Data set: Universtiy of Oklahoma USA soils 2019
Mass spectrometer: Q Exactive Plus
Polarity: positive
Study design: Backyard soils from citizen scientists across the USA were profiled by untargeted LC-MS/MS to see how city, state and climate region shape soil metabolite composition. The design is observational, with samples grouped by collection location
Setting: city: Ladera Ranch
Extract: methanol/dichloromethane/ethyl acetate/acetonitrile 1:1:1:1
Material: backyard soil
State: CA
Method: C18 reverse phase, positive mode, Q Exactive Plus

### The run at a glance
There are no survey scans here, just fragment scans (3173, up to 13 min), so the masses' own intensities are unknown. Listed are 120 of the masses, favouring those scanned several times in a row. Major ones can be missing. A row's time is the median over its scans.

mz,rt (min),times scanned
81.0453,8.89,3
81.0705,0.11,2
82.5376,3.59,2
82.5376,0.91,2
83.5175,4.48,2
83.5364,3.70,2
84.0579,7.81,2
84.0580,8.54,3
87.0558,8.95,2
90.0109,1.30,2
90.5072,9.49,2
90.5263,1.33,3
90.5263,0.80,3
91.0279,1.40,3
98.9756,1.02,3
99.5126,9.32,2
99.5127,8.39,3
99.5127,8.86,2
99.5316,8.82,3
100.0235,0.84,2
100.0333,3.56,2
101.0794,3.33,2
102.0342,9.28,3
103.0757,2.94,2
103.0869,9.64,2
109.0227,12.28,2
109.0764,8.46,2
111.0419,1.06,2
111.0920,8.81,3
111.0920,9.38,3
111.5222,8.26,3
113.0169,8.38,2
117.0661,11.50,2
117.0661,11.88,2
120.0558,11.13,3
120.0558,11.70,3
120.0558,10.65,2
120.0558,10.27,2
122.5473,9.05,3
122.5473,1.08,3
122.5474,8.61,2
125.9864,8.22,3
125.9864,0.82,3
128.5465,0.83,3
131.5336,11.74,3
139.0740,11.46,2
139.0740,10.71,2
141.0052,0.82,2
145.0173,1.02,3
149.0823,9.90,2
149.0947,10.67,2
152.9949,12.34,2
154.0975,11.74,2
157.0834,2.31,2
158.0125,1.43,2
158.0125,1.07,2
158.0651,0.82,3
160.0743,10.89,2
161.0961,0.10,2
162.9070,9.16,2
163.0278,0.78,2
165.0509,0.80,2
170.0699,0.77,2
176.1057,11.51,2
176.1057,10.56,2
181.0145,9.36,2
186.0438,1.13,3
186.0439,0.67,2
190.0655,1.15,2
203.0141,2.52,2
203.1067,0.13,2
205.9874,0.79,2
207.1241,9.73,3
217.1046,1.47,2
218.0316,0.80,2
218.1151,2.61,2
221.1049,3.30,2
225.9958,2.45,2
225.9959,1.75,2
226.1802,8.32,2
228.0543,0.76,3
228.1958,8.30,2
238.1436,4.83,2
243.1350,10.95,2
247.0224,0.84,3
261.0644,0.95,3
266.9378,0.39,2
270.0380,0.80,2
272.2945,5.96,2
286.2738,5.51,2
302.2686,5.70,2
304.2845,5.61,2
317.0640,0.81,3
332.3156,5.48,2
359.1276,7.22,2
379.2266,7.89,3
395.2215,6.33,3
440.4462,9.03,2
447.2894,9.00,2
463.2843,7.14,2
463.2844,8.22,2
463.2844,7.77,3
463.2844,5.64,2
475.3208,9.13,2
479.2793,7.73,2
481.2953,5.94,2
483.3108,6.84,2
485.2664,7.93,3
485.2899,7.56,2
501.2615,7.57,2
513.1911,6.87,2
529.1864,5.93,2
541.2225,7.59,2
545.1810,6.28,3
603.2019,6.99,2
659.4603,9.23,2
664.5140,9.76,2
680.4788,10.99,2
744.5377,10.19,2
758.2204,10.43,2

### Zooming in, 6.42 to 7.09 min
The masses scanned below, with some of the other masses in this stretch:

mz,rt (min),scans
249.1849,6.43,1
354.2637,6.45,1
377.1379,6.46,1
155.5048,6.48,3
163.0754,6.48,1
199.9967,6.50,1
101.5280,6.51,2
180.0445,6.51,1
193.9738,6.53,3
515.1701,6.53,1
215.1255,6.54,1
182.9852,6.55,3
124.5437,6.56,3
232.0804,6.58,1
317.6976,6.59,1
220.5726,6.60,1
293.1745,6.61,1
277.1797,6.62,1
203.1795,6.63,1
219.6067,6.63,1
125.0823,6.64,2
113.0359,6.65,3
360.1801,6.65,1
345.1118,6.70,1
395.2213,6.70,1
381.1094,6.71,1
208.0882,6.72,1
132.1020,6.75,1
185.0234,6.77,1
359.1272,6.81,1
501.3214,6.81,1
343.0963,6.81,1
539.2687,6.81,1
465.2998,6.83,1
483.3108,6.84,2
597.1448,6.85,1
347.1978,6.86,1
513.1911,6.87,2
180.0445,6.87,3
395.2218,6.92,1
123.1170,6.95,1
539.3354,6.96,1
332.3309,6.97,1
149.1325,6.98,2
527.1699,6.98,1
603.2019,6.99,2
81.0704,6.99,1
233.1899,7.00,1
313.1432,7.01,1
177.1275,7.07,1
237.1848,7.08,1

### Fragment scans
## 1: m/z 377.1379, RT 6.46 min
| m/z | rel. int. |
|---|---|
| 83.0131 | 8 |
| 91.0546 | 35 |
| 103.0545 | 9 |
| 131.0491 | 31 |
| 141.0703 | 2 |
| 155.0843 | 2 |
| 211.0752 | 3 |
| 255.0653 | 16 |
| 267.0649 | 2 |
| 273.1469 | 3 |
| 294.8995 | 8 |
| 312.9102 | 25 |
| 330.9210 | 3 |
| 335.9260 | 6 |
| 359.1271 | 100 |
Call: Best ion formula, uncertain: C23H21O5+.
Assigned peaks: 359.1271 C23H19O4+ (H2O lost) | 255.0653 C15H11O4+ (C8H10O lost) | 131.0491 C9H7O+ | 103.0545 C8H7+ | 91.0546 C7H7+ | 83.0131 C4H3O2+

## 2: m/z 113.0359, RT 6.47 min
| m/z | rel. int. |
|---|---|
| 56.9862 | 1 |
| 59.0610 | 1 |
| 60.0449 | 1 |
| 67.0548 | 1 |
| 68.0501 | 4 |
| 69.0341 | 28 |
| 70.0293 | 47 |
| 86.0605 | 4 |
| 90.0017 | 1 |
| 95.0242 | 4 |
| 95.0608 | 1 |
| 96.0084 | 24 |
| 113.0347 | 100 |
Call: [M+H]+ of C4H4N2O2; best candidate, uncertain: Uracil, O=c1cc[nH]c(=O)[nH]1.
Structure candidates for C4H4N2O2 [M+H]+, most likely first: Uracil, O=c1cc[nH]c(=O)[nH]1: 52% | not listed: 48%
Assigned peaks: 113.0347 precursor | 96.0084 C4H2NO2+ (NH3 lost) | 95.0242 C4H3N2O+ (H2O lost) | 70.0293 C3H4NO+ (HNCO lost)

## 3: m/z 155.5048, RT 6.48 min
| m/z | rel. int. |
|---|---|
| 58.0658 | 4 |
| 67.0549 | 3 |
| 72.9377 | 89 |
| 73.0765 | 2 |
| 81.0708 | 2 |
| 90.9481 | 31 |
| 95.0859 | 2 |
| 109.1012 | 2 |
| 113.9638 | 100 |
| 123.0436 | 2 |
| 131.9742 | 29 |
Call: Likely inorganic or metal-containing ion.

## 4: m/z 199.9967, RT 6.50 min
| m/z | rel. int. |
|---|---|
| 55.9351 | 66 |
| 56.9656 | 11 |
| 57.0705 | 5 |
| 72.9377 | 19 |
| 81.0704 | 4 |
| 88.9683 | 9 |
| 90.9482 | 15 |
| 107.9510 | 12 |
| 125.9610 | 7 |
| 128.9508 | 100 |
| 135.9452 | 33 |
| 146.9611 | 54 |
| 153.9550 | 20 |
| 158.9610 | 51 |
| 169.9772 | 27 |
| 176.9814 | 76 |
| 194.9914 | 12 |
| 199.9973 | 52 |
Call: Likely inorganic or metal-containing ion.

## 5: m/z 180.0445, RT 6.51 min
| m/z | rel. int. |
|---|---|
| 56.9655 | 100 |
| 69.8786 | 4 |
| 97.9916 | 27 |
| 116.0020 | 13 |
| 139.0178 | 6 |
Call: Likely calcium adduct ion: CaC6H10N3O+.

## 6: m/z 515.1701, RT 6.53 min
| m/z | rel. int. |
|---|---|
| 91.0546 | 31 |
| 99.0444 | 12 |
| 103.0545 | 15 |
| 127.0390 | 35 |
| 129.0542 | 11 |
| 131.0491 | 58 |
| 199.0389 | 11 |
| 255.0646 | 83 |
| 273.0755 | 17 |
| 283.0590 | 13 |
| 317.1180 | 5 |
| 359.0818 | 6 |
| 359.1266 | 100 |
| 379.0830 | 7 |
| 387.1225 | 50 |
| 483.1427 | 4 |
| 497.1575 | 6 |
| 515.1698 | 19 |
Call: Ranked ion formulas (unconfirmed): C22H31N2O10S+ 0.16. Small ions: 127.0390 C6H7O3+, 103.0545 C8H7+, 99.0444 C5H7O2+, 91.0546 C7H7+. Commonly read as 91.0546 (benzyl or tropylium), though other structures fit.

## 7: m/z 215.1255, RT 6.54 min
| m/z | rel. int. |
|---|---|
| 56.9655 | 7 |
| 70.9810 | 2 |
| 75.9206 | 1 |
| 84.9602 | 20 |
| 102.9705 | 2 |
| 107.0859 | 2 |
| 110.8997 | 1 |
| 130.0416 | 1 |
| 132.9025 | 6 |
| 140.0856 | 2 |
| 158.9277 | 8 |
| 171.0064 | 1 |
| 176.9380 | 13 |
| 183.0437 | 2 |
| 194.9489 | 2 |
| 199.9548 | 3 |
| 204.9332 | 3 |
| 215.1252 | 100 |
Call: Likely inorganic or metal-containing ion.

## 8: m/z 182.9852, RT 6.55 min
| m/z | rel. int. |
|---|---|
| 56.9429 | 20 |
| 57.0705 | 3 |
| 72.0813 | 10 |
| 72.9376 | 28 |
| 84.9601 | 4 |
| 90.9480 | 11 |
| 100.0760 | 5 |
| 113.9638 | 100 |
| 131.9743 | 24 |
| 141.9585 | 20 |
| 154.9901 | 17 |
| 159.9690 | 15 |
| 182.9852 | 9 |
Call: Likely inorganic or metal-containing ion.

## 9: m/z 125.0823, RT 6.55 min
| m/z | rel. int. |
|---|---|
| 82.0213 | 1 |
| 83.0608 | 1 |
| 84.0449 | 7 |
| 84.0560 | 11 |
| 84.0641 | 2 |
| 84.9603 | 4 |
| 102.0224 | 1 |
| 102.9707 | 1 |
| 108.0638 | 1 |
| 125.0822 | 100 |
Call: Small ions: 84.0449 C4H6NO+, 83.0608 C4H7N2+. Commonly read as 84.0449 (glutamate or glutamine fragment), though other structures fit.

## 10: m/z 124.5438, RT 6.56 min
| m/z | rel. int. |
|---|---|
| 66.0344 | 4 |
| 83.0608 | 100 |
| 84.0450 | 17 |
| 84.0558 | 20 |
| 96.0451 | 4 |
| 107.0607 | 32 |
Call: No confident match or formula.

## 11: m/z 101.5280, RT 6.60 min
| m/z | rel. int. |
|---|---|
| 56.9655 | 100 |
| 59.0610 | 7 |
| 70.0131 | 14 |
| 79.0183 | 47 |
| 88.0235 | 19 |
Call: No confident match or formula.

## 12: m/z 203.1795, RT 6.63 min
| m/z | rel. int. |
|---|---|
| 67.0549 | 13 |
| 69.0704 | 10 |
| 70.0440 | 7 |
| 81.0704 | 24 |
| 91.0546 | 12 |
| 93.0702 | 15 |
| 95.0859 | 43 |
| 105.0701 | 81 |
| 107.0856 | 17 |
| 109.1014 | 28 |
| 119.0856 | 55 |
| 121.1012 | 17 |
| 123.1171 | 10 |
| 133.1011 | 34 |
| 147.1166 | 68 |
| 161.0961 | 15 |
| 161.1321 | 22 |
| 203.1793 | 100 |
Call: The ion is C15H23+.
Assigned peaks: 203.1793 precursor | 161.1321 C12H17+ (C3H6 lost) | 147.1166 C11H15+ (C4H8 lost) | 133.1011 C10H13+ (C5H10 lost) | 123.1171 C9H15+ (C6H8 lost) | 121.1012 C9H13+ (C6H10 lost) | 119.0856 C9H11+ (C6H12 lost) | 109.1014 C8H13+ (C7H10 lost) | 107.0856 C8H11+ (C7H12 lost) | 105.0701 C8H9+ (C7H14 lost) | 95.0859 C7H11+ (C8H12 lost) | 93.0702 C7H9+ (C8H14 lost) | 91.0546 C7H7+ (C8H16 lost) | 81.0704 C6H9+ (C9H14 lost) | 69.0704 C5H9+ (C10H14 lost) | 67.0549 C5H7+ (C10H16 lost)

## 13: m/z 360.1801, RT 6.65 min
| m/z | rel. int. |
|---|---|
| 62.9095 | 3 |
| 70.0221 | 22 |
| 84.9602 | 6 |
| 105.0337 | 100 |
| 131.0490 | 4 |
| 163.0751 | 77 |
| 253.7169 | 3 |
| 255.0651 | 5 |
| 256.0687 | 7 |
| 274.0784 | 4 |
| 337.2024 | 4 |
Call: The ion is C20H26NO5+.
Assigned peaks: 163.0751 C10H11O2+ (C10H15NO3 lost) | 105.0337 C7H5O+

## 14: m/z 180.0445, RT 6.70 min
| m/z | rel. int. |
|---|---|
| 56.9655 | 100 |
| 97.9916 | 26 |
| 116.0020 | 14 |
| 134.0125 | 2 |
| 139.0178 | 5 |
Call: Likely calcium adduct ion: CaC6H10N3O+.

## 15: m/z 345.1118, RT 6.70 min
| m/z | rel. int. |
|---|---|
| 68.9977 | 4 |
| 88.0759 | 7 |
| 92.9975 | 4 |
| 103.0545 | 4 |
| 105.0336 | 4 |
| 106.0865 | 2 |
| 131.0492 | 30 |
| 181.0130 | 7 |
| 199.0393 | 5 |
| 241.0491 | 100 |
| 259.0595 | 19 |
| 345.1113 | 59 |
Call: Likely formula C22H16O4 ([M+H]+, ion C22H17O4+).
Structure candidates for C22H16O4 [M+H]+, most likely first: 1-(5-benzoyl-2,4-dihydroxyphenyl)-3-phenylprop-2-en-1-one, O=C(C=Cc1ccccc1)c1cc(C(=O)c2ccccc2)c(O)cc1O: 14% | not listed: 86%
Assigned peaks: 345.1113 precursor | 241.0491 C14H9O4+ (C8H8 lost) | 199.0393 C12H7O3+ (C10H10O lost) | 131.0492 C9H7O+ | 105.0336 C7H5O+

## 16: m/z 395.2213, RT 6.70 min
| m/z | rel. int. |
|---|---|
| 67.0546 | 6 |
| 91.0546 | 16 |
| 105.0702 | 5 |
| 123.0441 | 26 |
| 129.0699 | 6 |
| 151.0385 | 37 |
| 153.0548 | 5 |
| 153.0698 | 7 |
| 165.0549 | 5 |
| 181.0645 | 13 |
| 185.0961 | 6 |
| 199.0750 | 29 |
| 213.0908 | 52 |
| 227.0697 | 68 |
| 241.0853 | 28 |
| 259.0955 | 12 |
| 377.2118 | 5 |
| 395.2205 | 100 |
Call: The ion is C25H31O4+.
Assigned peaks: 395.2205 precursor | 377.2118 C25H29O3+ (H2O lost) | 241.0853 C15H13O3+ (C10H18O lost) | 227.0697 C14H11O3+ (C11H20O lost) | 213.0908 C14H13O2+ (C11H18O2 lost) | 199.0750 C13H11O2+ (C12H20O2 lost) | 185.0961 C13H13O+ | 181.0645 C13H9O+ | 165.0549 C9H9O3+ | 153.0698 C12H9+ | 153.0548 C8H9O3+ | 151.0385 C8H7O3+ | 129.0699 C10H9+ | 123.0441 C7H7O2+ | 105.0702 C8H9+ | 91.0546 C7H7+ | 67.0546 C5H7+

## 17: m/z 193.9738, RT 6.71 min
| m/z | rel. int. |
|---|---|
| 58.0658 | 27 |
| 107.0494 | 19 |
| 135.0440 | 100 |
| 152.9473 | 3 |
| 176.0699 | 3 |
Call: No annotation.

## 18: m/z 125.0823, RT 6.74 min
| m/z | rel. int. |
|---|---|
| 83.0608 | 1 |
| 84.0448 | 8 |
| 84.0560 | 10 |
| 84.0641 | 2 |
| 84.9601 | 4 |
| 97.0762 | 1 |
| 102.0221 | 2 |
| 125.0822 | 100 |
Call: Small ions: 97.0762 C5H9N2+, 84.0448 C4H6NO+, 83.0608 C4H7N2+. Commonly read as 84.0448 (glutamate or glutamine fragment), though other structures fit.

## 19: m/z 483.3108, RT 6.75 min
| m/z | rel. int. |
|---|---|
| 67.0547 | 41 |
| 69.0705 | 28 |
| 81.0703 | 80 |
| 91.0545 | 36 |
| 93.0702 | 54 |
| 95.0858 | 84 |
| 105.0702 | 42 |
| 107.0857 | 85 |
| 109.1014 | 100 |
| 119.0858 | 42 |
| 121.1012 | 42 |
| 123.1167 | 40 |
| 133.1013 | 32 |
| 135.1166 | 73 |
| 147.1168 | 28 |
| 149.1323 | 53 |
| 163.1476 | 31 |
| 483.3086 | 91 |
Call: The ion is C30H43O5+.
Assigned peaks: 483.3086 precursor | 163.1476 C12H19+ | 149.1323 C11H17+ | 147.1168 C11H15+ | 135.1166 C10H15+ | 133.1013 C10H13+ | 123.1167 C9H15+ | 121.1012 C9H13+ | 119.0858 C9H11+ | 109.1014 C8H13+ | 107.0857 C8H11+ | 105.0702 C8H9+ | 95.0858 C7H11+ | 93.0702 C7H9+ | 91.0545 C7H7+ | 81.0703 C6H9+ | 69.0705 C5H9+ | 67.0547 C5H7+

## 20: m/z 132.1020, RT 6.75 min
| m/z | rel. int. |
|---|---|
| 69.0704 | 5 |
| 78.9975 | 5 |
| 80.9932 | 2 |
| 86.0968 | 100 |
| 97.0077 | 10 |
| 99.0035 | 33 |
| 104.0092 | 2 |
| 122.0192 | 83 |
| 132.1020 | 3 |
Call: Likely formula C6H13NO2 ([M+H]+, ion C6H14NO2+). Much of the strong signal is not assigned to this ion.

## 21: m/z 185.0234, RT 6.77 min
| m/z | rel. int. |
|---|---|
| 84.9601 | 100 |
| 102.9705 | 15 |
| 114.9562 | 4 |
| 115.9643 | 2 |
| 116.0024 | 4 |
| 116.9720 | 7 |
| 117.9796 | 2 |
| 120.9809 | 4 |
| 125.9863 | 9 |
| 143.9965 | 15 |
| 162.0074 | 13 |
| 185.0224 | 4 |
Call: Likely calcium adduct ion: CaC5H9N2O3+.

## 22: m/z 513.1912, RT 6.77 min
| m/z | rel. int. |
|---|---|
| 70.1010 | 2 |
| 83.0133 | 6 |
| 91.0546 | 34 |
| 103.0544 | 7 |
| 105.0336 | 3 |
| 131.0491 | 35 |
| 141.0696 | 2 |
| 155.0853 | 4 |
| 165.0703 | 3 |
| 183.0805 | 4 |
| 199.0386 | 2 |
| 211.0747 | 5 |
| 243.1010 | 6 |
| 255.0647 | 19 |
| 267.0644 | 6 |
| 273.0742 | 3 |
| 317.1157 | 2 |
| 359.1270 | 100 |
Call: Likely formula C31H28O7 ([M+H]+, ion C31H29O7+). Likely class: Diarylheptanoids.
Structure candidates for C31H28O7 [M+H]+, most likely first: COc1cc(O)c(C(c2ccccc2)c2c(O)c(C)c(O)c3c2OC(c2ccccc2)CC3=O)c(O)c1C: 10% | not listed: 90%
Assigned peaks: 359.1270 C23H19O4+ (C8H10O3 lost) | 255.0647 C15H11O4+ | 243.1010 C15H15O3+ | 183.0805 C13H11O+ | 131.0491 C9H7O+ | 103.0544 C8H7+ | 91.0546 C7H7+ | 83.0133 C4H3O2+

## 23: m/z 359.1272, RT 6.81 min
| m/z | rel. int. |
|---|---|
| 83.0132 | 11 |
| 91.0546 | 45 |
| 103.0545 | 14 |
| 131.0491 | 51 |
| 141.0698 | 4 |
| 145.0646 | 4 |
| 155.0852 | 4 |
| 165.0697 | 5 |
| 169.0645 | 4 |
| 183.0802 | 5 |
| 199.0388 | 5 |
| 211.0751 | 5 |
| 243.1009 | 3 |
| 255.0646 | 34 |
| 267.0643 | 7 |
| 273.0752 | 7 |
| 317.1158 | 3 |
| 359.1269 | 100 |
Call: Likely formula C23H18O4 ([M+H]+, ion C23H19O4+).
Structure candidates for C23H18O4 [M+H]+, most likely first: Cc1c(O)c(C(=O)C=Cc2ccccc2)c(C=Cc2ccccc2)oc1=O (in silico): 17% | not listed: 83%
Assigned peaks: 359.1269 precursor | 255.0646 C15H11O4+ (C8H8 lost) | 243.1009 C15H15O3+ (C8H4O lost) | 211.0751 C14H11O2+ (C9H8O2 lost) | 199.0388 C12H7O3+ (C11H12O lost) | 183.0802 C13H11O+ (C10H8O3 lost) | 169.0645 C12H9O+ (C11H10O3 lost) | 165.0697 C13H9+ (C10H10O4 lost) | 155.0852 C12H11+ | 145.0646 C10H9O+ | 141.0698 C11H9+ | 131.0491 C9H7O+ | 103.0545 C8H7+ | 91.0546 C7H7+ | 83.0132 C4H3O2+

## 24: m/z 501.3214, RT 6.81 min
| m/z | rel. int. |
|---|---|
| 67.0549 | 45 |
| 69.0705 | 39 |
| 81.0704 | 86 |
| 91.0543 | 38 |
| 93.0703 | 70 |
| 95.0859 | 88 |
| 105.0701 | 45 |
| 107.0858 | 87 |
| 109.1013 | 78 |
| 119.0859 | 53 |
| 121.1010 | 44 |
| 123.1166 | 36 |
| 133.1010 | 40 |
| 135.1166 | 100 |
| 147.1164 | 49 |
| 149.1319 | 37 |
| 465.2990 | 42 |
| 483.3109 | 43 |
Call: The ion is C30H45O6+. Likely class: Prenol lipids.
Assigned peaks: 483.3109 C30H43O5+ (H2O lost) | 465.2990 C30H41O4+ (2 H2O lost) | 149.1319 C11H17+ | 147.1164 C11H15+ | 135.1166 C10H15+ | 133.1010 C10H13+ | 123.1166 C9H15+ | 121.1010 C9H13+ | 119.0859 C9H11+ | 109.1013 C8H13+ | 107.0858 C8H11+ | 105.0701 C8H9+ | 95.0859 C7H11+ | 93.0703 C7H9+ | 91.0543 C7H7+ | 81.0704 C6H9+ | 69.0705 C5H9+ | 67.0549 C5H7+

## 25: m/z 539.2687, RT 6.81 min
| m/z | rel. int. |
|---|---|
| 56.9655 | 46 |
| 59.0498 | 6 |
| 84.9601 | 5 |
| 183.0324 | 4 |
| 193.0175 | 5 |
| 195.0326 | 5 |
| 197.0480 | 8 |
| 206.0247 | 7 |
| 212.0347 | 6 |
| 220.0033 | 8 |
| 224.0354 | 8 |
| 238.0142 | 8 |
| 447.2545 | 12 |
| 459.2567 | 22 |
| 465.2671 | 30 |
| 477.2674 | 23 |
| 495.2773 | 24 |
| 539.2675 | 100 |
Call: Neutral losses: C2H2O3 to 465.2671. Small ions: 59.0498 C3H7O+.

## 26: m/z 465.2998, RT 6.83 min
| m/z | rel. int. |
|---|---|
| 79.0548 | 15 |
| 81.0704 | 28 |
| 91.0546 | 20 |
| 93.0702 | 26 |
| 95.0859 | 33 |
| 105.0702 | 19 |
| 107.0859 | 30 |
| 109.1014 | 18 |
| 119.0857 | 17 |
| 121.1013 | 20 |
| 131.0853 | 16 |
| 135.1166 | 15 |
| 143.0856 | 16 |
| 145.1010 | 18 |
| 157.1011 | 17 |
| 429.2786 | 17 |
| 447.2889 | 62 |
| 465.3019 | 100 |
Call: The ion is C30H41O4+.
Structure candidates for C30H42O5 [M+H-H2O]+, most likely first: Coronalolide, C=C1C(=O)OC2CC3C4(C)CCC(C(C)CCC=C(C)C=O)C4(C)CCC34CC4(CCC(=O)O)C12: 18% | CC1(C2CCCCC2)CCCC2(C)C1C1CC(C)(C#CCCC(=O)O1)C2(O)CCC1=CC(=O)OC1: 4% | not listed: 78%
Assigned peaks: 465.3019 precursor | 447.2889 C30H39O3+ (H2O lost) | 429.2786 C30H37O2+ (2 H2O lost) | 157.1011 C12H13+ | 145.1010 C11H13+ | 143.0856 C11H11+ | 135.1166 C10H15+ | 131.0853 C10H11+ | 121.1013 C9H13+ | 119.0857 C9H11+ | 109.1014 C8H13+ | 107.0859 C8H11+ | 105.0702 C8H9+ | 95.0859 C7H11+ | 93.0702 C7H9+ | 91.0546 C7H7+ | 81.0704 C6H9+ | 79.0548 C6H7+

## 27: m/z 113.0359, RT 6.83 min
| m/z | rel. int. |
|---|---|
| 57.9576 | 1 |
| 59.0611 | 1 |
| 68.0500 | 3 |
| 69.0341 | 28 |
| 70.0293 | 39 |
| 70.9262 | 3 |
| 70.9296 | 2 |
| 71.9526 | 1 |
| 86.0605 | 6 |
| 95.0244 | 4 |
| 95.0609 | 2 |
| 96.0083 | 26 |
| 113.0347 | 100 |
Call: [M+H]+ of C4H4N2O2; best candidate, uncertain: Uracil, O=c1cc[nH]c(=O)[nH]1.
Structure candidates for C4H4N2O2 [M+H]+, most likely first: Uracil, O=c1cc[nH]c(=O)[nH]1: 52% | not listed: 48%
Assigned peaks: 113.0347 precursor | 96.0083 C4H2NO2+ (NH3 lost) | 95.0244 C4H3N2O+ (H2O lost) | 70.0293 C3H4NO+ (HNCO lost)

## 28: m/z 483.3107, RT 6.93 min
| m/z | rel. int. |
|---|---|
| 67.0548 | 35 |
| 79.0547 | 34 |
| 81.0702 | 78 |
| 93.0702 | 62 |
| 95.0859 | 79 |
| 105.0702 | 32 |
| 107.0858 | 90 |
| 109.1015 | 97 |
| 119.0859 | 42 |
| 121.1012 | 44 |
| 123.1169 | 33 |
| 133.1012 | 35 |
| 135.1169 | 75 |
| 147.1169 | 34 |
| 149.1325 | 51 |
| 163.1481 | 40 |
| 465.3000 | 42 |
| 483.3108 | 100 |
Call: The ion is C30H43O5+.
Assigned peaks: 483.3108 precursor | 465.3000 C30H41O4+ (H2O lost) | 163.1481 C12H19+ | 149.1325 C11H17+ | 147.1169 C11H15+ | 135.1169 C10H15+ | 133.1012 C10H13+ | 123.1169 C9H15+ | 121.1012 C9H13+ | 119.0859 C9H11+ | 109.1015 C8H13+ | 107.0858 C8H11+ | 105.0702 C8H9+ | 95.0859 C7H11+ | 93.0702 C7H9+ | 81.0702 C6H9+ | 79.0547 C6H7+ | 67.0548 C5H7+

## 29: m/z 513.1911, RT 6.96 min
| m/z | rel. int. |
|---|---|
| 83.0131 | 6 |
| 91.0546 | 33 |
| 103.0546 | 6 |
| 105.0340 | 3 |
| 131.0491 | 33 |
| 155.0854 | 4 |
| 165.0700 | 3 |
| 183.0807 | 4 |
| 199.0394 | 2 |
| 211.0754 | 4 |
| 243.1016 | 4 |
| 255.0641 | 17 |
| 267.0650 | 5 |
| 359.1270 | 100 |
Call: Likely formula C31H28O7 ([M+H]+, ion C31H29O7+). Likely class: Diarylheptanoids.
Structure candidates for C31H28O7 [M+H]+, most likely first: COc1cc(O)c(C(c2ccccc2)c2c(O)c(C)c(O)c3c2OC(c2ccccc2)CC3=O)c(O)c1C: 10% | not listed: 90%
Assigned peaks: 359.1270 C23H19O4+ (C8H10O3 lost) | 267.0650 C16H11O4+ | 183.0807 C13H11O+ | 155.0854 C12H11+ | 131.0491 C9H7O+ | 103.0546 C8H7+ | 91.0546 C7H7+ | 83.0131 C4H3O2+

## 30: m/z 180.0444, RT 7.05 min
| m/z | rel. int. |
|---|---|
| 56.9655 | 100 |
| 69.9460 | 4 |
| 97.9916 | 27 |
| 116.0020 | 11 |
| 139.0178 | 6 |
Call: Likely calcium adduct ion: CaC6H10N3O+.

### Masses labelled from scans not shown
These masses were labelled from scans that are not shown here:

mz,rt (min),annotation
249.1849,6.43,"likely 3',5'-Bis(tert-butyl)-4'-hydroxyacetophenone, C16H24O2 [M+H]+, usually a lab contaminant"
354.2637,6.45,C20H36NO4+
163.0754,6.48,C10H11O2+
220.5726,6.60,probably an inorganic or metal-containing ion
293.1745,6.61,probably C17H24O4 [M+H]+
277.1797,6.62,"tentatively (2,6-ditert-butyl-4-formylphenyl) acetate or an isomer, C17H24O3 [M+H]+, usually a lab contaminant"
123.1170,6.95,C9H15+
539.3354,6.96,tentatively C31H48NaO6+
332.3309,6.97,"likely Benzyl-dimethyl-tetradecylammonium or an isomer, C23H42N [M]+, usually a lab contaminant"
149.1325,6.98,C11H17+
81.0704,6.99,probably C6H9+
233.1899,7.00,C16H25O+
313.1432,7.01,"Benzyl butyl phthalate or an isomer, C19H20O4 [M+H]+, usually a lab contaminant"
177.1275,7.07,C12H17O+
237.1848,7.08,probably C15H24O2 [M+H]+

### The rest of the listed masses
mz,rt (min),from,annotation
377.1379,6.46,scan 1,tentatively C23H21O5+
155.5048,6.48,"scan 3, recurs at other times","probably an inorganic or metal-containing ion (perhaps background, or a peak's tail)"
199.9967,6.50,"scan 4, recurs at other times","probably an inorganic or metal-containing ion (perhaps background, or a peak's tail)"
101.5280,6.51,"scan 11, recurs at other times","no label (perhaps background, or a peak's tail)"
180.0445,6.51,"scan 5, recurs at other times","probably a calcium adduct ion (perhaps background, or a peak's tail)"
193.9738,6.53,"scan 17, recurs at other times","no label (perhaps background, or a peak's tail)"
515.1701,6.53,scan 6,no label
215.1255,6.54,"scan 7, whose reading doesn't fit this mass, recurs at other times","no label (perhaps background, or a peak's tail)"
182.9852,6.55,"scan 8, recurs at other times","probably an inorganic or metal-containing ion (perhaps background, or a peak's tail)"
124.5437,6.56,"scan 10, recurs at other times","no label (perhaps background, or a peak's tail)"
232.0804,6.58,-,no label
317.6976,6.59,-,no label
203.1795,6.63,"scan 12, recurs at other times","C15H23+ (perhaps background, or a peak's tail)"
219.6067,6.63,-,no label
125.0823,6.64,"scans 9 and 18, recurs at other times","no label (perhaps background, or a peak's tail)"
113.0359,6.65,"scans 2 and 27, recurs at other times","tentatively Uracil, C4H4N2O2 [M+H]+ (perhaps background, or a peak's tail)"
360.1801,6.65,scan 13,C20H26NO5+
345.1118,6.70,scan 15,probably C22H16O4 [M+H]+
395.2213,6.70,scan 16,C25H31O4+
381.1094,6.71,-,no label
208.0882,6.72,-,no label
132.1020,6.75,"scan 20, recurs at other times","probably C6H13NO2 [M+H]+ (the spectrum may be mixed) (perhaps background, or a peak's tail)"
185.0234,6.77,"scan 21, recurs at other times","probably a calcium adduct ion (perhaps background, or a peak's tail)"
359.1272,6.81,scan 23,probably C23H18O4 [M+H]+
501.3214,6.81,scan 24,C30H45O6+
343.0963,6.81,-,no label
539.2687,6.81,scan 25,no label
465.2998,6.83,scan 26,C30H41O4+
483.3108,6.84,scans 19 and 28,C30H43O5+
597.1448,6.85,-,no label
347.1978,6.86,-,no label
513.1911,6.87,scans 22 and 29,probably C31H28O7 [M+H]+
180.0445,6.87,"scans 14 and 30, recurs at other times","probably a calcium adduct ion (perhaps background, or a peak's tail)"
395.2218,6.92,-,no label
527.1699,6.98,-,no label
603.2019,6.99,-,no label